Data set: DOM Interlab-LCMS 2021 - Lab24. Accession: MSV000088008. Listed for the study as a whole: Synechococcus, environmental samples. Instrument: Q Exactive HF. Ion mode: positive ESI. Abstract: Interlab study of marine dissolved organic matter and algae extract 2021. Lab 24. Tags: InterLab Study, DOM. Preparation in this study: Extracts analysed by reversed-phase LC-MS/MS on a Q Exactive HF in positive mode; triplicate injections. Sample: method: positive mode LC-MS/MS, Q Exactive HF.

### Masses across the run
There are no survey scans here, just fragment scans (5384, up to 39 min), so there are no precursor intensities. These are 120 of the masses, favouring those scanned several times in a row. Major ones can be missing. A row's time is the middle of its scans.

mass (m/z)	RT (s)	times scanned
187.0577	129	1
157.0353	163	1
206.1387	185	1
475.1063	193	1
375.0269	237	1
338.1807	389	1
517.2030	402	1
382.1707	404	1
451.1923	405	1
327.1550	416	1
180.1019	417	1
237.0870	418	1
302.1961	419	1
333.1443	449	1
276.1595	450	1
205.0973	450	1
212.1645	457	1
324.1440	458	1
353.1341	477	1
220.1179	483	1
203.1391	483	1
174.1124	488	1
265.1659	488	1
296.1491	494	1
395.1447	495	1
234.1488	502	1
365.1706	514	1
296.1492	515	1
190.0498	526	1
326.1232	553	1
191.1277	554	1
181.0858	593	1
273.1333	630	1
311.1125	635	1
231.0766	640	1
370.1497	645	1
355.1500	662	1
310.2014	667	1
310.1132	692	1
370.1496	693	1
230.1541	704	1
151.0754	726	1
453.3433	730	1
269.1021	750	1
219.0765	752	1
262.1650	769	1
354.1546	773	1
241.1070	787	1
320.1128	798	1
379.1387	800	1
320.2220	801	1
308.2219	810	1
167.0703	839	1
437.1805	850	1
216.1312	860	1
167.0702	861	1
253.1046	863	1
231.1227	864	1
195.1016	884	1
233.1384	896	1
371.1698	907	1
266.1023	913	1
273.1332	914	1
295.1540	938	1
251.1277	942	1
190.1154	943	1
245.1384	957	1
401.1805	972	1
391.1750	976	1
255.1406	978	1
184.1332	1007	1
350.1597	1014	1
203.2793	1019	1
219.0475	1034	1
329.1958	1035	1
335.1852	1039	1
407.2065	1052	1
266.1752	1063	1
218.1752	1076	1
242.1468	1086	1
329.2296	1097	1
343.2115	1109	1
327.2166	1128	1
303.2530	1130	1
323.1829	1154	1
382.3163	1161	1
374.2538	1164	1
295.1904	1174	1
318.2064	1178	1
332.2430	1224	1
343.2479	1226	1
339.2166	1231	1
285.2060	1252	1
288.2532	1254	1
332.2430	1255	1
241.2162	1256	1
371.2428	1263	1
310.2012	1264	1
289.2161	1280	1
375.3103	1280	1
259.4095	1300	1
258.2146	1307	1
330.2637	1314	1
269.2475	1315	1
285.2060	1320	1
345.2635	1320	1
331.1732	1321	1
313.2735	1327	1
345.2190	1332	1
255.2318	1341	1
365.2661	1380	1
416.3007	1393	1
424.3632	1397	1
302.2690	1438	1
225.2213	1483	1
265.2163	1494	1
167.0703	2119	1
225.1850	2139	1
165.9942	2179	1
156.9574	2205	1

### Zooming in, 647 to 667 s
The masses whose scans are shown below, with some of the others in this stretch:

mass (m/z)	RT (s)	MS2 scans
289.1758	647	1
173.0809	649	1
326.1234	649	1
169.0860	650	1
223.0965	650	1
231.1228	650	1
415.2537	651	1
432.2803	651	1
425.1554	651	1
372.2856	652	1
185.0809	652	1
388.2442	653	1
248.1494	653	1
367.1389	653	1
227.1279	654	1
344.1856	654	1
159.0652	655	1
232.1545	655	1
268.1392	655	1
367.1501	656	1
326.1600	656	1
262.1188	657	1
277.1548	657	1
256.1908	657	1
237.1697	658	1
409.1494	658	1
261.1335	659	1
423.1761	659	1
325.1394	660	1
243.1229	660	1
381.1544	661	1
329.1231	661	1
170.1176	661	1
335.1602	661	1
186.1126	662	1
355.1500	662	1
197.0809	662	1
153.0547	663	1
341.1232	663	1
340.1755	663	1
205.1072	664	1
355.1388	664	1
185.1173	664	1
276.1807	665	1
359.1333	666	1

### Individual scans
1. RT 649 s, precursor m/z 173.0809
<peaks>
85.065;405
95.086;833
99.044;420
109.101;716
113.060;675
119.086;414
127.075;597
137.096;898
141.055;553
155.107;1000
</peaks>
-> Ion formula C8H13O4+; adduct and structure open. Confidence 0.98.
Annotated peaks: m/z 141.055 C7H9O3+ (CH4O lost) | m/z 127.075 C7H11O2+ (CH2O2 lost) | m/z 113.060 C6H9O2+ (C2H4O2 lost) | m/z 99.044 C5H7O2+ (C3H6O2 lost) | m/z 95.086 C7H11+ (CH2O4 lost) | m/z 85.065 C5H9O+ (C3H4O3 lost)

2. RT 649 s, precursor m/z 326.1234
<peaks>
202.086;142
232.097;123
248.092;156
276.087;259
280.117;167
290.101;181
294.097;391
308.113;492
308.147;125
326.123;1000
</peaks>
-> C15H20NO7+; most likely C15H19NO7 as [M+H]+. No structure assigned. Confidence 0.83.
Annotated peaks: m/z 326.123 C15H20NO7+ (precursor) | m/z 308.113 C15H18NO6+ (H2O lost) | m/z 294.097 C14H16NO6+ (CH4O lost) | m/z 280.117 C14H18NO5+ (CH2O2 lost) | m/z 276.087 C14H14NO5+ | m/z 248.092 C13H14NO4+ (C2H6O3 lost) | m/z 232.097 C13H14NO3+ (C2H6O4 lost) | m/z 202.086 C12H12NO2+ (C3H8O5 lost)

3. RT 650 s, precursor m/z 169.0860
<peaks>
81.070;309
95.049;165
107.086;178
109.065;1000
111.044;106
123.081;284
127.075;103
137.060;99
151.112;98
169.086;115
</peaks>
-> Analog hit: Vanylglycol | COc1cc(C(O)CO)ccc1O | [M+H-H2O]+ | delta +2.0157 | +H2. 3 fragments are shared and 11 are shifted. Ion formula C9H13O3+. The formula is firmer than the structure.
Annotated peaks: m/z 169.086 C9H13O3+ (precursor) | m/z 137.060 C8H9O2+ (CH4O lost) | m/z 127.075 C7H11O2+ (C2H2O lost) | m/z 123.081 C8H11O+ (CH2O2 lost) | m/z 111.044 C6H7O2+ (C3H6O lost) | m/z 109.065 C7H9O+ (C2H4O2 lost) | m/z 107.086 C8H11+ (CH2O3 lost) | m/z 95.049 C6H7O+ (C3H6O2 lost) | m/z 81.070 C6H9+ (C3H4O3 lost)

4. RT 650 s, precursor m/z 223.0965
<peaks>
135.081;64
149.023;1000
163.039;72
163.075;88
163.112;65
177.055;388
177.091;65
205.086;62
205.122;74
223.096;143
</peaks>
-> Tentatively Diethyl phthalate, CCOC(=O)c1ccccc1C(=O)OCC (C12H14O4, [M+H]+). Confidence 0.61.
Annotated peaks: m/z 223.096 C12H15O4+ (precursor) | m/z 205.086 C12H13O3+ (H2O lost) | m/z 177.091 C11H13O2+ (CH2O2 lost) | m/z 177.055 C10H9O3+ (C2H6O lost) | m/z 163.075 C10H11O2+ (C2H4O2 lost) | m/z 163.039 C9H7O3+ (C3H8O lost) | m/z 149.023 C8H5O3+ (C4H10O lost) | m/z 135.081 C9H11O+ (C3H4O3 lost)
Ranked candidates for C12H14O4 [M+H]+: Diethyl phthalate, CCOC(=O)c1ccccc1C(=O)OCC (0.61) | Monobutyl phthalate, CCCCOC(=O)c1ccccc1C(=O)O (0.10) | something else (0.29)

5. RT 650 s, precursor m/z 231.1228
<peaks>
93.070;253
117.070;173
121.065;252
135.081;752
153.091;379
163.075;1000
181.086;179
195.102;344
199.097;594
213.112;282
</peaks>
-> C11H19O5+; most likely C11H18O5 as [M+H]+. No structure assigned. Confidence 0.86.
Annotated peaks: m/z 213.112 C11H17O4+ (H2O lost) | m/z 199.097 C10H15O4+ (CH4O lost) | m/z 195.102 C11H15O3+ (2 H2O lost) | m/z 181.086 C10H13O3+ | m/z 163.075 C10H11O2+ | m/z 153.091 C9H13O2+ (C2H6O3 lost) | m/z 135.081 C9H11O+ | m/z 121.065 C8H9O+ | m/z 117.070 C9H9+ | m/z 93.070 C7H9+ (C4H10O5 lost)

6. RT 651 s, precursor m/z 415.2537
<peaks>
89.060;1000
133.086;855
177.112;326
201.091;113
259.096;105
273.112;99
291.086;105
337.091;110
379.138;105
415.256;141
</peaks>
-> Likely Nonaethylene glycol, OCCOCCOCCOCCOCCOCCOCCOCCOCCO (C18H38O10, [M+H]+). Confidence 0.80.
Annotated peaks: m/z 415.256 C18H39O10+ (precursor) | m/z 201.091 C13H13O2+ | m/z 177.112 C8H17O4+ (piece *CCOCCOCCOCCO) | m/z 133.086 C6H13O3+ (piece *CCOCCOCCO) | m/z 89.060 C4H9O2+ (piece *CCOCCO)
Ranked candidates for C18H38O10 [M+H]+: Nonaethylene glycol, OCCOCCOCCOCCOCCOCCOCCOCCOCCO (0.80) | something else (0.20)

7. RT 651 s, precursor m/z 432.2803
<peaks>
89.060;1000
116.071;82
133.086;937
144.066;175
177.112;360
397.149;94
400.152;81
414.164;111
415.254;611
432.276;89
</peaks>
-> Elutes with scan 6, and the two masses fit one molecule, C18H38O10, as [M+H]+ there and [M+NH4]+ here. Likely Nonaethylene glycol, OCCOCCOCCOCCOCCOCCOCCOCCOCCO (C18H38O10, [M+NH4]+). Confidence 0.83.
Annotated peaks: m/z 432.276 C18H42NO10+ (precursor) | m/z 415.254 C18H39O10+ (NH3 lost) | m/z 177.112 C8H17O4+ (piece *CCOCCOCCOCCO) | m/z 133.086 C6H13O3+ (piece *CCOCCOCCO) | m/z 89.060 C4H9O2+ (piece *CCOCCO)
Ranked candidates for C18H38O10 [M+NH4]+: Nonaethylene glycol, OCCOCCOCCOCCOCCOCCOCCOCCOCCO (0.83) | something else (0.17)

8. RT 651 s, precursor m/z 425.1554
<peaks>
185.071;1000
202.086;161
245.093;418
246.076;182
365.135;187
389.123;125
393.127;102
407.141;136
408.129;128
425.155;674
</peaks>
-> C19H25N2O9+; most likely C19H24N2O9 as [M+H]+. No structure assigned. Confidence 0.71.
Annotated peaks: m/z 425.155 C19H25N2O9+ (precursor) | m/z 408.129 C19H22NO9+ (NH3 lost) | m/z 365.135 C17H21N2O7+ (C2H4O2 lost) | m/z 246.076 C13H12NO4+ (C6H13NO5 lost) | m/z 245.093 C13H13N2O3+ (C6H12O6 lost) | m/z 202.086 C12H12NO2+ | m/z 185.071 C11H9N2O+

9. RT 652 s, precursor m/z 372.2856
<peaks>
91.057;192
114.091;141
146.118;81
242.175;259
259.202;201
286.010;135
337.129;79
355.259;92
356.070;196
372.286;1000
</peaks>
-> Neutral losses: NH3 to 355.259. By mass alone: 146.118 C7H16NO2+, 114.091 C6H12NO+.

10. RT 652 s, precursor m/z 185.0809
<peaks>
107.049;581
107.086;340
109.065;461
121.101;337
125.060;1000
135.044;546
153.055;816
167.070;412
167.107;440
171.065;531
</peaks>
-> Ion formula C9H13O4+; adduct and structure open. Confidence 1.00.
Annotated peaks: m/z 171.065 C8H11O4+ (CH2 lost) | m/z 167.070 C9H11O3+ (H2O lost) | m/z 153.055 C8H9O3+ (CH4O lost) | m/z 135.044 C8H7O2+ | m/z 125.060 C7H9O2+ (C2H4O2 lost) | m/z 109.065 C7H9O+ (C2H4O3 lost) | m/z 107.086 C8H11+ (CH2O4 lost) | m/z 107.049 C7H7O+ (C2H6O3 lost)

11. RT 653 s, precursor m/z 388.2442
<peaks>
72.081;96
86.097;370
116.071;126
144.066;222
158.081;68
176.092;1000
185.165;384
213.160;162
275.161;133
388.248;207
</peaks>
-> C18H34N3O6+; most likely C18H33N3O6 as [M+H]+. No structure assigned. Confidence 0.96.
Annotated peaks: m/z 388.248 C18H34N3O6+ (precursor) | m/z 275.161 C12H23N2O5+ (C6H11NO lost) | m/z 213.160 C11H21N2O2+ (C7H13NO4 lost) | m/z 185.165 C10H21N2O+ | m/z 176.092 C7H14NO4+ | m/z 158.081 C7H12NO3+ | m/z 144.066 C6H10NO3+ | m/z 116.071 C5H10NO2+ | m/z 86.097 C5H12N+ | m/z 72.081 C4H10N+

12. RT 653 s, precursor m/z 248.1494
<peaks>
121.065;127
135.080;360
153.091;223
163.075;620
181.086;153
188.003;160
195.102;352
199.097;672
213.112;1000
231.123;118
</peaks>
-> Elutes with scan 5, and together they fit one molecule, C11H18O5, as [M+H]+ there and [M+NH4]+ here. So this ion is probably C11H22NO5+.
Annotated peaks: m/z 231.123 C11H19O5+ (NH3 lost) | m/z 213.112 C11H17O4+ (H2O + NH3 lost) | m/z 199.097 C10H15O4+ | m/z 195.102 C11H15O3+ (2 H2O + NH3 lost) | m/z 181.086 C10H13O3+ | m/z 163.075 C10H11O2+ | m/z 153.091 C9H13O2+ | m/z 135.080 C9H11O+ | m/z 121.065 C8H9O+

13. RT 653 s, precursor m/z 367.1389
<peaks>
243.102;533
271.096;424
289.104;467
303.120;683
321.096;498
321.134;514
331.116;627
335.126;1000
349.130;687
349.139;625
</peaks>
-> C18H23O8+; most likely C18H22O8 as [M+H]+. No structure assigned. Confidence 0.95.
Annotated peaks: m/z 321.134 C17H21O6+ (CH2O2 lost) | m/z 271.096 C16H15O4+ | m/z 243.102 C15H15O3+ (C3H8O5 lost)

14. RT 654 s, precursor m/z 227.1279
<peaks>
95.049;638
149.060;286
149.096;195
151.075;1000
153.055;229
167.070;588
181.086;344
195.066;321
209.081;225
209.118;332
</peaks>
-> C12H19O4+; most likely C12H18O4 as [M+H]+. No structure assigned. Confidence 0.98.
Annotated peaks: m/z 209.118 C12H17O3+ (H2O lost) | m/z 181.086 C10H13O3+ (C2H6O lost) | m/z 167.070 C9H11O3+ (C3H8O lost) | m/z 153.055 C8H9O3+ (C4H10O lost) | m/z 151.075 C9H11O2+ (C3H8O2 lost) | m/z 149.096 C10H13O+ (C2H6O3 lost) | m/z 149.060 C9H9O2+ | m/z 95.049 C6H7O+ (C6H12O3 lost)

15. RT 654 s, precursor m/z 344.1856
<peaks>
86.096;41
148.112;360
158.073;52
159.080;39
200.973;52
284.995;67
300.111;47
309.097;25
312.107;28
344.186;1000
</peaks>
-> Ion formula C20H26NO4+; adduct and structure open. Confidence 0.91.
Annotated peaks: m/z 344.186 C20H26NO4+ (precursor) | m/z 159.080 C11H11O+ (C9H15NO3 lost) | m/z 158.073 C11H10O+• | m/z 148.112 C10H14N+ (C10H12O4 lost) | m/z 86.096 C5H12N+

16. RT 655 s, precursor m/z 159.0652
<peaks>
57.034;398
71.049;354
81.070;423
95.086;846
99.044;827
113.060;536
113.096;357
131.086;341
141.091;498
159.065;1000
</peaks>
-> C7H11O4+; most likely C7H10O4 as [M+H]+. No structure assigned. Confidence 0.88.
Annotated peaks: m/z 159.065 C7H11O4+ (precursor) | m/z 113.060 C6H9O2+ (CH2O2 lost) | m/z 99.044 C5H7O2+ (C2H4O2 lost) | m/z 81.070 C6H9+ (CH2O4 lost) | m/z 71.049 C4H7O+ (C3H4O3 lost) | m/z 57.034 C3H5O+ (C4H6O3 lost)

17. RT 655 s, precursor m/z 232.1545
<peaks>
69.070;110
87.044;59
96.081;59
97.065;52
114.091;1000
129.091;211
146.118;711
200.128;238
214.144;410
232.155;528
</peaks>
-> Ion formula C11H22NO4+; adduct and structure open. Confidence 1.00.
Annotated peaks: m/z 232.155 C11H22NO4+ (precursor) | m/z 214.144 C11H20NO3+ (H2O lost) | m/z 200.128 C10H18NO3+ (CH4O lost) | m/z 146.118 C7H16NO2+ (C4H6O2 lost) | m/z 129.091 C7H13O2+ (C4H9NO2 lost) | m/z 114.091 C6H12NO+ (C5H10O3 lost) | m/z 97.065 C6H9O+ (C5H13NO3 lost) | m/z 96.081 C6H10N+ (C5H12O4 lost) | m/z 87.044 C4H7O2+ (C7H15NO2 lost) | m/z 69.070 C5H9+ (C6H13NO4 lost)

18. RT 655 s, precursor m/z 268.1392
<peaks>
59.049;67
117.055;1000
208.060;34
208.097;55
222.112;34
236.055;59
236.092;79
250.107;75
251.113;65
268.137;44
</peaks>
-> C10H22NO7+; most likely C10H18O7 as [M+NH4]+. No structure assigned. Confidence 0.97.
Annotated peaks: m/z 268.137 C10H22NO7+ (precursor) | m/z 251.113 C10H19O7+ (NH3 lost) | m/z 117.055 C5H9O3+ (C5H13NO4 lost) | m/z 59.049 C3H7O+

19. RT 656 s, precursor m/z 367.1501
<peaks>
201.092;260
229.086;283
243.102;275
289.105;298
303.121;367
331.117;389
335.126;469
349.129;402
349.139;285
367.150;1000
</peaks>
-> Ion formula probably C17H23N2O7+. Another ion of the same compound would help confirm this.

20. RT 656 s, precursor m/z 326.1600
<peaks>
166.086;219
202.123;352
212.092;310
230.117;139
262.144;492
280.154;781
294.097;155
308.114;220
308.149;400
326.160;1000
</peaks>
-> C16H24NO6+; most likely C16H23NO6 as [M+H]+. No structure assigned. Confidence 0.90.
Annotated peaks: m/z 326.160 C16H24NO6+ (precursor) | m/z 308.149 C16H22NO5+ (H2O lost) | m/z 280.154 C15H22NO4+ (CH2O2 lost) | m/z 262.144 C15H20NO3+ (CH2O2 + H2O lost) | m/z 230.117 C14H16NO2+ | m/z 212.092 C10H14NO4+ (C6H10O2 lost) | m/z 202.123 C13H16NO+ (C3H8O5 lost) | m/z 166.086 C9H12NO2+ (C7H12O4 lost)

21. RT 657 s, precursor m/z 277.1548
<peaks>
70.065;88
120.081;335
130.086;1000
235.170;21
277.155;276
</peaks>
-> C15H21N2O3+; most likely C15H20N2O3 as [M+H]+. No structure assigned. Confidence 0.99. Likely class: Carboxylic acids and derivatives.
Annotated peaks: m/z 277.155 C15H21N2O3+ (precursor) | m/z 130.086 C6H12NO2+ (C9H9NO lost) | m/z 120.081 C8H10N+ (C7H11NO3 lost) | m/z 70.065 C4H8N+
Ranked candidates for C15H20N2O3 [M+H]+: COC(=O)C1CCCN1C(=O)C(N)Cc1ccccc1 (in silico) (0.14) | something else (0.86)

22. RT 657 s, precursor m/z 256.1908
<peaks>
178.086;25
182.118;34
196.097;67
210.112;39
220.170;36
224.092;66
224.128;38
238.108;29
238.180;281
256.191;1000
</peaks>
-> Ion formula probably C14H26NO3+. Confidence 0.72.
Annotated peaks: m/z 256.191 C14H26NO3+ (precursor) | m/z 238.180 C14H24NO2+ (H2O lost) | m/z 220.170 C14H22NO+ (2 H2O lost) | m/z 182.118 C10H16NO2+ (C4H10O lost)

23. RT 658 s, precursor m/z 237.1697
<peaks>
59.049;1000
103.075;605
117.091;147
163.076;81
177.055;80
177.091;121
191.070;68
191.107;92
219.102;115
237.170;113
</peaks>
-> C11H25O5+; most likely C11H24O5 as [M+H]+. No structure assigned. Confidence 0.99.
Annotated peaks: m/z 237.170 C11H25O5+ (precursor) | m/z 117.091 C6H13O2+ (C5H12O3 lost) | m/z 103.075 C5H11O2+ (C6H14O3 lost) | m/z 59.049 C3H7O+ (C8H18O4 lost)

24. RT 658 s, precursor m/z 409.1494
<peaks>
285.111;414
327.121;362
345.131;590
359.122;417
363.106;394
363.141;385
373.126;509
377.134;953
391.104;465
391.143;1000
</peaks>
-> Ion formula probably C20H25O9+.

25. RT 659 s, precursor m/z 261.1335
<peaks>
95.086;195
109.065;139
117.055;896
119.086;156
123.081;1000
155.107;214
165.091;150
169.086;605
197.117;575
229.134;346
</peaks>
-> C12H21O6+; most likely C12H20O6 as [M+H]+. No structure assigned. Confidence 0.70.
Annotated peaks: m/z 197.117 C11H17O3+ (CH2O2 + H2O lost) | m/z 169.086 C9H13O3+ (C3H8O3 lost) | m/z 165.091 C10H13O2+ | m/z 155.107 C9H15O2+ (C3H6O4 lost) | m/z 123.081 C8H11O+ (C4H10O5 lost) | m/z 119.086 C9H11+ | m/z 117.055 C5H9O3+ (C7H12O3 lost) | m/z 109.065 C7H9O+ (C5H12O5 lost) | m/z 95.086 C7H11+ (C5H10O6 lost)

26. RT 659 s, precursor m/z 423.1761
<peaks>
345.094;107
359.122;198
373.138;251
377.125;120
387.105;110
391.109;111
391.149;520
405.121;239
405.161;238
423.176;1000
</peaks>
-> Neutral losses: CH4O to 391.149.

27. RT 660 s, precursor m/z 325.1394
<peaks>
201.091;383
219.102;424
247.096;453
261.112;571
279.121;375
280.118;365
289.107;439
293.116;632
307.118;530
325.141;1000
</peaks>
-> Ion formula probably C15H21N2O6+. Confidence 0.75.
Annotated peaks: m/z 325.141 C15H21N2O6+ (precursor) | m/z 280.118 C14H18NO5+ (CH3NO lost) | m/z 247.096 C14H15O4+ (CH6N2O2 lost) | m/z 219.102 C13H15O3+ (C2H6N2O3 lost) | m/z 201.091 C13H13O2+ (C2H8N2O4 lost)

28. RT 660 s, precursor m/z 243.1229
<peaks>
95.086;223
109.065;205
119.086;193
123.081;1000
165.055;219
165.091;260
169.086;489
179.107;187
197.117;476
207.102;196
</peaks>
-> C12H19O5+; most likely C12H18O5 as [M+H]+. No structure assigned. Confidence 0.85.
Annotated peaks: m/z 207.102 C12H15O3+ (2 H2O lost) | m/z 197.117 C11H17O3+ (CH2O2 lost) | m/z 179.107 C11H15O2+ (CH2O2 + H2O lost) | m/z 169.086 C9H13O3+ (C3H6O2 lost) | m/z 165.091 C10H13O2+ (C2H6O3 lost) | m/z 165.055 C9H9O3+ | m/z 123.081 C8H11O+ (C4H8O4 lost) | m/z 119.086 C9H11+ (C3H8O5 lost) | m/z 109.065 C7H9O+ (C5H10O4 lost) | m/z 95.086 C7H11+ (C5H8O5 lost)

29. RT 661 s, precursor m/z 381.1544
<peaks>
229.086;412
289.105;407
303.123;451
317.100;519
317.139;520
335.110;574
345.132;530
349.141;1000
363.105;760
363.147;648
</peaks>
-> C19H25O8+; most likely C19H24O8 as [M+H]+. No structure assigned. This scan alone may not settle the call. Confidence 0.90.
Annotated peaks: m/z 317.139 C18H21O5+ (CH2O2 + H2O lost) | m/z 303.123 C17H19O5+ (C2H6O3 lost) | m/z 229.086 C14H13O3+ (C5H12O5 lost)

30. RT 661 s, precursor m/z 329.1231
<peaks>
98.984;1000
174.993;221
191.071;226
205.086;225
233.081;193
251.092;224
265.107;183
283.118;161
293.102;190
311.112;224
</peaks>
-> Neutral losses: H2O to 311.112, 2 H2O to 293.102, CH2O2 to 283.118, CH2O2 + H2O to 265.107.

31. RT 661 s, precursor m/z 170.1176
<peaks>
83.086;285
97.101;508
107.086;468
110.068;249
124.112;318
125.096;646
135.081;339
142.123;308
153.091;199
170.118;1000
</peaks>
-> Ion formula C9H16NO2+; adduct and structure open. Confidence 1.00.
Annotated peaks: m/z 170.118 C9H16NO2+ (precursor) | m/z 153.091 C9H13O2+ (NH3 lost) | m/z 142.123 C8H16NO+ (CO lost) | m/z 135.081 C9H11O+ (H2O + NH3 lost) | m/z 125.096 C8H13O+ (CH3NO lost) | m/z 124.112 C8H14N+ (CH2O2 lost) | m/z 107.086 C8H11+ (CH5NO2 lost) | m/z 97.101 C7H13+ (C2H3NO2 lost) | m/z 83.086 C6H11+ (C3H5NO2 lost)

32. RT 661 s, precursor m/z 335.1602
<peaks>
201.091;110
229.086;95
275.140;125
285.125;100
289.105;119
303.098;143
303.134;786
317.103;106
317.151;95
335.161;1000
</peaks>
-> Ion formula probably C17H23N2O5+. Confidence 0.73.
Annotated peaks: m/z 335.161 C17H23N2O5+ (precursor) | m/z 317.151 C17H21N2O4+ (H2O lost) | m/z 303.134 C16H19N2O4+ (CH4O lost) | m/z 229.086 C14H13O3+ (C3H10N2O2 lost) | m/z 201.091 C13H13O2+ (C4H10N2O3 lost)

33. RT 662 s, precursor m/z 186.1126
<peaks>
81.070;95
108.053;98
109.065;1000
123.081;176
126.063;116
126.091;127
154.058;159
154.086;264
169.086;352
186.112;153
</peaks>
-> Ion formula C9H16NO3+; adduct and structure open. Confidence 1.00.
Annotated peaks: m/z 186.112 C9H16NO3+ (precursor) | m/z 169.086 C9H13O3+ (NH3 lost) | m/z 154.086 C8H12NO2+ (CH4O lost) | m/z 123.081 C8H11O+ (CH5NO2 lost) | m/z 109.065 C7H9O+ (C2H7NO2 lost) | m/z 81.070 C6H9+ (C3H7NO3 lost)

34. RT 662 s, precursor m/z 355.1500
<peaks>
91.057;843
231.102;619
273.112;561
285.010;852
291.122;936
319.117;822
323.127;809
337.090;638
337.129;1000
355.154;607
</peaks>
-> Ion formula probably C16H23N2O7+. Another ion of the same compound would help confirm this. Confidence 0.52.
Annotated peaks: m/z 355.154 C16H23N2O7+ (precursor) | m/z 231.102 C14H15O3+ (C2H8N2O4 lost)

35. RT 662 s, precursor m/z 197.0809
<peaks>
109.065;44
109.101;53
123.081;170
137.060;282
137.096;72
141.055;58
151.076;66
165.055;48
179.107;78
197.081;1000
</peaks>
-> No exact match. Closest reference: Genipin, COC(=O)C1=COC(O)C2C(CO)=CCC12 ([M+H-H2O]+ 209.0808), shifted by -12.0000 (-C). 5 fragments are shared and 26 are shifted. That gives C10H13O4+. The link is tentative.
Annotated peaks: m/z 197.081 C10H13O4+ (precursor) | m/z 165.055 C9H9O3+ (CH4O lost) | m/z 151.076 C9H11O2+ (CH2O2 lost) | m/z 141.055 C7H9O3+ (C3H4O lost) | m/z 137.060 C8H9O2+ (C2H4O2 lost) | m/z 123.081 C8H11O+ (C2H2O3 lost) | m/z 109.101 C8H13+ (C2O4 lost) | m/z 109.065 C7H9O+ (C3H4O3 lost)

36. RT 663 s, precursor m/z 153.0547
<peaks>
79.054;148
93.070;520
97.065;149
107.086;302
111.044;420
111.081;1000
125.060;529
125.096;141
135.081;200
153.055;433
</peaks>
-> Ion formula C8H9O3+; adduct and structure open. Confidence 1.00.
Annotated peaks: m/z 153.055 C8H9O3+ (precursor) | m/z 125.060 C7H9O2+ (CO lost) | m/z 111.044 C6H7O2+ (C2H2O lost) | m/z 97.065 C6H9O+ (C2O2 lost) | m/z 79.054 C6H7+ (C2H2O3 lost)

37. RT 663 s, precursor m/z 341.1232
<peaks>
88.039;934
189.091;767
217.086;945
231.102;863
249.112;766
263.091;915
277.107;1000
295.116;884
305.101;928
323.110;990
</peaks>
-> C16H21O8+; most likely C16H20O8 as [M+H]+. No structure assigned. Confidence 0.93.
Annotated peaks: m/z 305.101 C16H17O6+ (2 H2O lost) | m/z 277.107 C15H17O5+ (CH2O2 + H2O lost) | m/z 263.091 C14H15O5+ (C2H6O3 lost) | m/z 249.112 C14H17O4+ (C2H4O4 lost) | m/z 231.102 C14H15O3+ (C2H6O5 lost) | m/z 217.086 C13H13O3+ (C3H8O5 lost) | m/z 189.091 C12H13O2+ (C4H8O6 lost)

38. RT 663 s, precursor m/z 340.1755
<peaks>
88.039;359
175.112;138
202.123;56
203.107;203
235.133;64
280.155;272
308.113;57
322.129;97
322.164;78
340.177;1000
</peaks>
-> C17H26NO6+; most likely C17H25NO6 as [M+H]+. No structure assigned. Confidence 0.86.
Annotated peaks: m/z 340.177 C17H26NO6+ (precursor) | m/z 322.164 C17H24NO5+ (H2O lost) | m/z 280.155 C15H22NO4+ (C2H4O2 lost) | m/z 235.133 C14H19O3+ (C3H7NO3 lost) | m/z 203.107 C13H15O2+ (C4H11NO4 lost) | m/z 202.123 C13H16NO+ (C4H10O5 lost) | m/z 175.112 C12H15O+ (C5H11NO5 lost) | m/z 88.039 C3H6NO2+

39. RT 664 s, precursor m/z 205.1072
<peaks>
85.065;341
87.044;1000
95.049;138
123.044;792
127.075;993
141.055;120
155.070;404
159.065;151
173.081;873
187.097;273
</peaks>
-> C9H17O5+; most likely C9H16O5 as [M+H]+. No structure assigned. Confidence 0.98.
Annotated peaks: m/z 187.097 C9H15O4+ (H2O lost) | m/z 173.081 C8H13O4+ (CH4O lost) | m/z 159.065 C7H11O4+ (C2H6O lost) | m/z 155.070 C8H11O3+ | m/z 141.055 C7H9O3+ | m/z 127.075 C7H11O2+ (C2H6O3 lost) | m/z 123.044 C7H7O2+ | m/z 95.049 C6H7O+ | m/z 87.044 C4H7O2+ (C5H10O3 lost) | m/z 85.065 C5H9O+ (C4H8O4 lost)

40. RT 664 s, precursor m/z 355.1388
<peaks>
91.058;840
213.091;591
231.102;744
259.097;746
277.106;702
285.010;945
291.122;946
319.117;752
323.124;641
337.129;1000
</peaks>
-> C17H23O8+; most likely C17H22O8 as [M+H]+. No structure assigned. Confidence 0.93.
Annotated peaks: m/z 337.129 C17H21O7+ (H2O lost) | m/z 291.122 C16H19O5+ (CH2O2 + H2O lost) | m/z 259.097 C15H15O4+ | m/z 231.102 C14H15O3+ (C3H8O5 lost) | m/z 213.091 C14H13O2+

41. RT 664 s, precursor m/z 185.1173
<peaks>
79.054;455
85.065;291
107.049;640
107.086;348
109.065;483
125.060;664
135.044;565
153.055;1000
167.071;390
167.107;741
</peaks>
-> C10H17O3+; most likely C10H16O3 as [M+H]+. No structure assigned. Confidence 0.85.
Annotated peaks: m/z 167.107 C10H15O2+ (H2O lost) | m/z 125.060 C7H9O2+ (C3H8O lost) | m/z 109.065 C7H9O+ (C3H8O2 lost) | m/z 107.086 C8H11+ (C2H6O3 lost) | m/z 107.049 C7H7O+ | m/z 85.065 C5H9O+ (C5H8O2 lost) | m/z 79.054 C6H7+ (C4H10O3 lost)

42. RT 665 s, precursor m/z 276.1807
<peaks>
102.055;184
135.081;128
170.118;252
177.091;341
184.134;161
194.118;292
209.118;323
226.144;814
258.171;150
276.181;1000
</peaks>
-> C13H26NO5+; most likely C13H25NO5 as [M+H]+. No structure assigned. Confidence 0.90.
Annotated peaks: m/z 276.181 C13H26NO5+ (precursor) | m/z 258.171 C13H24NO4+ (H2O lost) | m/z 226.144 C12H20NO3+ | m/z 209.118 C12H17O3+ | m/z 194.118 C11H16NO2+ | m/z 184.134 C10H18NO2+ (C3H8O3 lost) | m/z 177.091 C11H13O2+ | m/z 170.118 C9H16NO2+ (C4H10O3 lost) | m/z 135.081 C9H11O+ | m/z 102.055 C4H8NO2+ (C9H18O3 lost)

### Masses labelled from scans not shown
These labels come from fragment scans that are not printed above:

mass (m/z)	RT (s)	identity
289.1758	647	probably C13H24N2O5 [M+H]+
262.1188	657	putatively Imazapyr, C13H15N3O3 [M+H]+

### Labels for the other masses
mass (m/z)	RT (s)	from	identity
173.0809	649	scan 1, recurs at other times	C8H13O4+ (perhaps background, or a peak's tail)
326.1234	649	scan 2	probably C15H19NO7 [M+H]+
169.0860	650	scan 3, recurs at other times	C9H13O3+ (perhaps background, or a peak's tail)
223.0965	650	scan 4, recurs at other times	tentatively Diethyl phthalate, C12H14O4 [M+H]+, usually a lab contaminant (perhaps background, or a peak's tail)
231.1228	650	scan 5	probably C11H18O5 [M+H]+
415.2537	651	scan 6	likely Nonaethylene glycol, C18H38O10 [M+H]+, usually a lab contaminant
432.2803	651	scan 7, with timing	probably [M+NH4]+ of the molecule that gives 415.2537 (likely Nonaethylene glycol), usually a lab contaminant
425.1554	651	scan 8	probably C19H24N2O9 [M+H]+
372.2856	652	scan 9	unassigned
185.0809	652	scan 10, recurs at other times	C9H13O4+ (perhaps background, or a peak's tail)
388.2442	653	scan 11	probably C18H33N3O6 [M+H]+
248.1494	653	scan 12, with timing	probably [M+NH4]+ of the molecule that gives 231.1228 (C11H18O5)
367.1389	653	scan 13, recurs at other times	probably C18H22O8 [M+H]+ (perhaps background, or a peak's tail)
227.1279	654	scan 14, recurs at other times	probably C12H18O4 [M+H]+ (perhaps background, or a peak's tail)
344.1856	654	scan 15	C20H26NO4+
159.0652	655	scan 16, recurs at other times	probably C7H10O4 [M+H]+ (perhaps background, or a peak's tail)
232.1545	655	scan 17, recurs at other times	C11H22NO4+ (perhaps background, or a peak's tail)
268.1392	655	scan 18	probably C10H18O7 [M+NH4]+
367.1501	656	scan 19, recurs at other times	tentatively C17H23N2O7+ (perhaps background, or a peak's tail)
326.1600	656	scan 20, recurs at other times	probably C16H23NO6 [M+H]+ (perhaps background, or a peak's tail)
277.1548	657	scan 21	probably C15H20N2O3 [M+H]+
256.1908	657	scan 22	tentatively C14H26NO3+
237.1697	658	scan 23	probably C11H24O5 [M+H]+
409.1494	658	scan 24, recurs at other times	tentatively C20H25O9+ (perhaps background, or a peak's tail)
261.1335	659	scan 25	probably C12H20O6 [M+H]+
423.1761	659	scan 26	unassigned
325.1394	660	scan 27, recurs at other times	tentatively C15H21N2O6+ (perhaps background, or a peak's tail)
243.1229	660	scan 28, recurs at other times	probably C12H18O5 [M+H]+ (perhaps background, or a peak's tail)
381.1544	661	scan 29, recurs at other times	probably C19H24O8 [M+H]+ (perhaps background, or a peak's tail)
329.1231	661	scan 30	unassigned
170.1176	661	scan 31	C9H16NO2+
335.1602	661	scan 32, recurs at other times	tentatively C17H23N2O5+ (perhaps background, or a peak's tail)
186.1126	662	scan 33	C9H16NO3+
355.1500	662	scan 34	tentatively C16H23N2O7+
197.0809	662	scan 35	C10H13O4+
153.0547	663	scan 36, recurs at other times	C8H9O3+ (perhaps background, or a peak's tail)
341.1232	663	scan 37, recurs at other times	probably C16H20O8 [M+H]+ (perhaps background, or a peak's tail)
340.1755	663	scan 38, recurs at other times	probably C17H25NO6 [M+H]+ (perhaps background, or a peak's tail)
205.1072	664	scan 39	probably C9H16O5 [M+H]+
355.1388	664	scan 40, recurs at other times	probably C17H22O8 [M+H]+ (perhaps background, or a peak's tail)
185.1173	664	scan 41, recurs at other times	probably C10H16O3 [M+H]+ (perhaps background, or a peak's tail)
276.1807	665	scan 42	probably C13H25NO5 [M+H]+
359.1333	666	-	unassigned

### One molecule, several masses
- At 650 s, 2 masses probably come from one molecule, C11H18O5: 231.1228 [M+H]+ and 248.1494 [M+NH4]+.
- At 651 s, 2 masses probably come from one molecule, likely Nonaethylene glycol (C18H38O10), usually a lab contaminant: 415.2537 [M+H]+ and 432.2803 [M+NH4]+.